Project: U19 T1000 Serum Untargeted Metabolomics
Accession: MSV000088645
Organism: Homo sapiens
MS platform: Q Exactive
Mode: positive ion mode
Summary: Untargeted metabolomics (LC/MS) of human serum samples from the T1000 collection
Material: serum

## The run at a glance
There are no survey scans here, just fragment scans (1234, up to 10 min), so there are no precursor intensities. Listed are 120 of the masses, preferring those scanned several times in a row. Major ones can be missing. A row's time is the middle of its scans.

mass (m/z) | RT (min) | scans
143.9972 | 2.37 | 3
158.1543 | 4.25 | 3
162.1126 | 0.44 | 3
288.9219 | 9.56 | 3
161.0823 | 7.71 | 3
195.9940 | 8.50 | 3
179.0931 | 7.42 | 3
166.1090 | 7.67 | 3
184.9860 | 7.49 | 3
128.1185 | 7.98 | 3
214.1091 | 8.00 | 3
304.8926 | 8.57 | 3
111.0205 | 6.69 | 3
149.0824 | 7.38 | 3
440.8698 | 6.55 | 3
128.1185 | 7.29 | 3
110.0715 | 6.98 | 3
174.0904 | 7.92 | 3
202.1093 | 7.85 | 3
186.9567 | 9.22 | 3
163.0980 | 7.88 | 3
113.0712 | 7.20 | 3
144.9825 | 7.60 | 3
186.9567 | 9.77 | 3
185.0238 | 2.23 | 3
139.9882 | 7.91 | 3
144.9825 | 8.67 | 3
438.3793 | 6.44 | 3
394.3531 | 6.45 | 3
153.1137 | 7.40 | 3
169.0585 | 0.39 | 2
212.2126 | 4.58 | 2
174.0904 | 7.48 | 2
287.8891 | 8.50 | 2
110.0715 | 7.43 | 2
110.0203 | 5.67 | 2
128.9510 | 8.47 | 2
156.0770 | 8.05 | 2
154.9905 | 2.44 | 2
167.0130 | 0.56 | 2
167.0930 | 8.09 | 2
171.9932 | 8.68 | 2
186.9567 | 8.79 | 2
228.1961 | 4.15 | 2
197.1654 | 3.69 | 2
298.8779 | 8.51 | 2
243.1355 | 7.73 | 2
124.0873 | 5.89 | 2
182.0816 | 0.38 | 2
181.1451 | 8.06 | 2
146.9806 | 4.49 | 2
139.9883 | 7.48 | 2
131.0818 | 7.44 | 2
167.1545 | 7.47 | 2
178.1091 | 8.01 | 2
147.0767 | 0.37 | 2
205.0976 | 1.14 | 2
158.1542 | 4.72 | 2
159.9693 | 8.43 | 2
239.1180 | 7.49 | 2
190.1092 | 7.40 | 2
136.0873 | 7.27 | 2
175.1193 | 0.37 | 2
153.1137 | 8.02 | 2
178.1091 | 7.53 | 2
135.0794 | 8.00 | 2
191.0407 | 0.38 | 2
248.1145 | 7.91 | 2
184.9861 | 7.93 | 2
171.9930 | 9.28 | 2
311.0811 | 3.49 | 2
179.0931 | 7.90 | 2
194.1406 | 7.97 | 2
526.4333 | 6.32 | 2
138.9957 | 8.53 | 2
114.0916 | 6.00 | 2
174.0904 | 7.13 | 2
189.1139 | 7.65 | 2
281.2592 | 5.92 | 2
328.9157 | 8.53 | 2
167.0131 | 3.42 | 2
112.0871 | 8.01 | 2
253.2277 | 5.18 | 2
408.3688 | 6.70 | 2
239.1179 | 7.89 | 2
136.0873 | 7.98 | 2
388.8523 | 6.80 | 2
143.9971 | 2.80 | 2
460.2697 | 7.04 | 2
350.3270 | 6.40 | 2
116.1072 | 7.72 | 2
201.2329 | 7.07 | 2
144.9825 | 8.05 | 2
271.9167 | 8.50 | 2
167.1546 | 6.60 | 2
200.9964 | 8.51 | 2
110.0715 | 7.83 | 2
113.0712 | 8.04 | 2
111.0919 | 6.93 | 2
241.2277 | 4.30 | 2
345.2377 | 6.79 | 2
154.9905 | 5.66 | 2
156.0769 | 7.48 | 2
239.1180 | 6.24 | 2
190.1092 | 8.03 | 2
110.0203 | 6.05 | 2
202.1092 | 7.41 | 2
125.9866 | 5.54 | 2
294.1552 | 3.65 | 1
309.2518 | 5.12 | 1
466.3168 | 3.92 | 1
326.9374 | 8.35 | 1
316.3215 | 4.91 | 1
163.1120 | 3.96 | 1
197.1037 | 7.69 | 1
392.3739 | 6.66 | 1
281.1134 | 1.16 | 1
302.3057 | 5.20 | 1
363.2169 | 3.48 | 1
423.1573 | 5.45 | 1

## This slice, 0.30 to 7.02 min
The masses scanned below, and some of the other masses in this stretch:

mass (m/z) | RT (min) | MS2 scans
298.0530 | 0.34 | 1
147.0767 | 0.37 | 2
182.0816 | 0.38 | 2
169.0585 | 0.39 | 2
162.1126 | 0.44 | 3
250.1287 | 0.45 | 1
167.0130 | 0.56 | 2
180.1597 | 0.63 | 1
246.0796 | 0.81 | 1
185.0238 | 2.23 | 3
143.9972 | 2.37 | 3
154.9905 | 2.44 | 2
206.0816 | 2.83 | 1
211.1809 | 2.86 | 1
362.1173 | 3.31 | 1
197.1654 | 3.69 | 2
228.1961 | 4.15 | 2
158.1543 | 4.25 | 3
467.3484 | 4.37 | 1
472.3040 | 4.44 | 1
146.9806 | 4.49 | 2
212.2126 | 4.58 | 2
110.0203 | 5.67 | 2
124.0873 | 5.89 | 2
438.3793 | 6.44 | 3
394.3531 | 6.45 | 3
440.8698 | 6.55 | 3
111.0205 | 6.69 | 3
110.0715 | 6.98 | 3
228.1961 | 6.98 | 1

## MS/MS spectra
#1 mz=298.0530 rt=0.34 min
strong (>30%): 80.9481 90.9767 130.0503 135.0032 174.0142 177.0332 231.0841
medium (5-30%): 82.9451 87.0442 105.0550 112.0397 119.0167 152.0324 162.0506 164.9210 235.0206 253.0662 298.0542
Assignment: Small ions: 130.0503 C5H8NO3+, 112.0397 C5H6NO2+, 105.0550 C4H9O3+, 87.0442 C4H7O2+.

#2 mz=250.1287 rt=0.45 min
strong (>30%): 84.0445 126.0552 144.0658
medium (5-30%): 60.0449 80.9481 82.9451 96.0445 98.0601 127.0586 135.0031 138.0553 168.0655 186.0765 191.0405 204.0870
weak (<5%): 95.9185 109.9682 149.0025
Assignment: [M+H]+ of C10H19NO6; best candidate, uncertain: CCOC1OC(CO)C(O)C(O)C1NC(C)=O. Likely class: Organooxygen compounds.
Peak assignments:
  204.0870 C8H14NO5+ loss of C2H6O
  186.0765 C8H12NO4+
  168.0655 C8H10NO3+
  144.0658 C6H10NO3+
  138.0553 C7H8NO2+
  126.0552 C6H8NO2+
  98.0601 C5H8NO+
  96.0445 C5H6NO+
  84.0445 C4H6NO+
  60.0449 C2H6NO+
Possible structures for C10H19NO6 [M+H]+ (probability):
  CCOC1OC(CO)C(O)C(O)C1NC(C)=O 0.69
  not listed 0.31

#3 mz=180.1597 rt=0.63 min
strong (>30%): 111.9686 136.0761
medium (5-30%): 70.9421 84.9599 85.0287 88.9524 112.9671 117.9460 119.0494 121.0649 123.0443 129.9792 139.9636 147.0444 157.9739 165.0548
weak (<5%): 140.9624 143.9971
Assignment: Unknown.

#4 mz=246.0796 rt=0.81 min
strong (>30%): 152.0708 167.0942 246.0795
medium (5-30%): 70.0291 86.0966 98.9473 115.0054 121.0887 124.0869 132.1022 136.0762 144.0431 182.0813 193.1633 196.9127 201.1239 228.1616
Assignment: Formula candidates: C10H16NO4S+, score 0.80. If C10H16NO4S+: peaks explained: 182.0813 C9H12NO3+, 152.0708 C8H10NO2+, 136.0762 C8H10NO+, 132.1022 C6H14NO2+, 86.0966 C5H12N+, 70.0291 C3H4NO+.

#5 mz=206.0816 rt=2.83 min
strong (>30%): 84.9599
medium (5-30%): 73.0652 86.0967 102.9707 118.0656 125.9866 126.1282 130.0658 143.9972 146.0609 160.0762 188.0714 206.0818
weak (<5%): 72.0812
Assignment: Best ion formula, uncertain: C11H12NO3+. Some main peaks are unassigned, so the spectrum may be mixed.

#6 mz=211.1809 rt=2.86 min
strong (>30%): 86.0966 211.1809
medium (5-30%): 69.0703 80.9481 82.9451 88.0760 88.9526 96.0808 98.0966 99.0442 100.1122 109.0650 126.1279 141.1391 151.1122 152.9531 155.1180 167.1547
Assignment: Best ion formula, uncertain: C12H23N2O+.
Peak assignments:
  211.1809 C12H23N2O+ (precursor)
  167.1547 C10H19N2+ loss of C2H4O
  155.1180 C8H15N2O+ loss of C4H8
  151.1122 C10H15O+ loss of C2H8N2
  141.1391 C8H17N2+ loss of C4H6O
  126.1279 C8H16N+ loss of C4H7NO
  109.0650 C7H9O+
  100.1122 C6H14N+
  98.0966 C6H12N+
  96.0808 C6H10N+
  88.0760 C4H10NO+
  86.0966 C5H12N+
  69.0703 C5H9+

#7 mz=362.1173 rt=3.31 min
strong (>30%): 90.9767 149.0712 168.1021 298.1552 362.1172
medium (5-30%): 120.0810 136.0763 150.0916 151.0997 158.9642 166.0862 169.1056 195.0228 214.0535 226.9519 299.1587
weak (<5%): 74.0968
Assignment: Likely Omeprazole sulfone, COc1ccc2nc(S(=O)(=O)Cc3ncc(C)c(OC)c3C)[nH]c2c1 (C17H19N3O4S, [M+H]+). Likely class: Benzimidazoles.
Peak assignments:
  362.1172 C17H20N3O4S+ (precursor)
  298.1552 C17H20N3O2+ loss of O2S
  214.0535 C9H12NO3S+ (*S(=O)(=O)Cc1ncc(C)c(OC)c1C)
  168.1021 C9H14NO2+
  166.0862 C9H12NO2+
  151.0997 C9H13NO+•
  150.0916 C9H12NO+ (*Cc1ncc(C)c(OC)c1C)
  149.0712 C8H9N2O+ (*c1nc2ccc(OC)cc2[nH]1)
  136.0763 C8H10NO+ (*c1ncc(C)c(OC)c1C)
  120.0810 C8H10N+
  74.0968 C4H12N+
Possible structures for C17H19N3O4S [M+H]+ (probability):
  Omeprazole sulfone, COc1ccc2nc(S(=O)(=O)Cc3ncc(C)c(OC)c3C)[nH]c2c1 0.84
  COc1ccc2[nH]c(S(=O)Cc3ncc(C)c(OC)c3C)nc2c1O 0.04
  not listed 0.12

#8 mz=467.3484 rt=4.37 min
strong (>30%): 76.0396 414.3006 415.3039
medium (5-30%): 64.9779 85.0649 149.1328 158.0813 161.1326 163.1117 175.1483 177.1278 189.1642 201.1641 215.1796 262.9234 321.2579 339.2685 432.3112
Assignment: [M+NH4]+ of C26H43NO5; probably Glycoursodeoxycholic acid, CC(CCC(=O)NCC(=O)O)C1CCC2C3C(O)CC4CC(O)CCC4(C)C3CCC12C or a near isomer. Likely class: Steroids and steroid derivatives.
Peak assignments:
  432.3112 C26H42NO4+ loss of H2O + NH3
  414.3006 C26H40NO3+ loss of 2 H2O + NH3
  339.2685 C24H35O+
  321.2579 C24H33+
  215.1796 C16H23+
  201.1641 C15H21+
  189.1642 C14H21+
  177.1278 C12H17O+
  175.1483 C13H19+
  163.1117 C11H15O+
  161.1326 C12H17+
  158.0813 C7H12NO3+
  149.1328 C11H17+
  85.0649 C5H9O+
  76.0396 C2H6NO2+

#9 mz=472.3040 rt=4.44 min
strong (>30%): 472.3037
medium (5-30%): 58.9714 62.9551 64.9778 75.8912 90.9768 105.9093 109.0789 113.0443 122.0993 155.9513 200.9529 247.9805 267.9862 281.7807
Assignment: Appears at about the same time as scan 8, and together they fit one molecule, C26H43NO5, as [M+NH4]+ there and [M+Na]+ here. The ion is then C26H43NNaO5+.

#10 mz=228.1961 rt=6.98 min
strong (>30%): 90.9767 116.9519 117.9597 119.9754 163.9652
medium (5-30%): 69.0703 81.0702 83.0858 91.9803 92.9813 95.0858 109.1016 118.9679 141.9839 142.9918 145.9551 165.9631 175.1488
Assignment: Best ion formula, uncertain: C13H26NO2+. Some main peaks are unassigned, so the spectrum may be mixed.

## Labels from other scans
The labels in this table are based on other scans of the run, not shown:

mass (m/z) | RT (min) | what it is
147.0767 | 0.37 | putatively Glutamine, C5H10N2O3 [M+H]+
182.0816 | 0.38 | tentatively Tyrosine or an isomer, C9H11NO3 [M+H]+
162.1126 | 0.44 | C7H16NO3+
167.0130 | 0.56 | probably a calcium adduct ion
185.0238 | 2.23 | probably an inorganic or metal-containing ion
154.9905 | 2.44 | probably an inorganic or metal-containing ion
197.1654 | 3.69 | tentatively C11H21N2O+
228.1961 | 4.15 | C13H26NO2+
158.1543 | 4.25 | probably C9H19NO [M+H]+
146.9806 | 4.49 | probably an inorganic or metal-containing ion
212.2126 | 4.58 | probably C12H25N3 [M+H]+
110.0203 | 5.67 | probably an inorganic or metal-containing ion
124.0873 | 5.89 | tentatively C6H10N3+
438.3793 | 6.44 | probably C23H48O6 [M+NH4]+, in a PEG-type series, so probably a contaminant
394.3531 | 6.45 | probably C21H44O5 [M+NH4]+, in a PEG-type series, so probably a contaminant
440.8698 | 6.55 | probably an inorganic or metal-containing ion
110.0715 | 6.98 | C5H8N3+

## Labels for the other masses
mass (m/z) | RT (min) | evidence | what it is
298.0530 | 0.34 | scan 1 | unlabelled
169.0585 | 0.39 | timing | probably [M+Na]+ of the molecule that gives 147.0767 (putatively Glutamine)
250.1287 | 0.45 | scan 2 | tentatively CCOC1OC(CO)C(O)C(O)C1NC(C)=O, C10H19NO6 [M+H]+
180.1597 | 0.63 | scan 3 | unlabelled
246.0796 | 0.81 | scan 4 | unlabelled
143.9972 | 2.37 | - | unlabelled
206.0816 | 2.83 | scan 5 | tentatively C11H12NO3+ (the spectrum may be mixed)
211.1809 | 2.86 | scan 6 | tentatively C12H23N2O+
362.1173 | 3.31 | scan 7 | likely Omeprazole sulfone, C17H19N3O4S [M+H]+
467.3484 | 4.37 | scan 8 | likely Glycoursodeoxycholic acid or an isomer, C26H43NO5 [M+NH4]+
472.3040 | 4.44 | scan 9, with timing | probably [M+Na]+ of the molecule that gives 467.3484 (likely Glycoursodeoxycholic acid or an isomer)
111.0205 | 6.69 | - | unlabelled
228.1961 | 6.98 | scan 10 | tentatively C13H26NO2+ (the spectrum may be mixed)

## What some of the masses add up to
- At 0.37 min, 2 masses probably come from one molecule, putatively Glutamine (C5H10N2O3): 147.0767 [M+H]+ and 169.0585 [M+Na]+.
- At 4.37 min, 2 masses probably come from one molecule, likely Glycoursodeoxycholic acid or an isomer (C26H43NO5): 467.3484 [M+NH4]+ and 472.3040 [M+Na]+.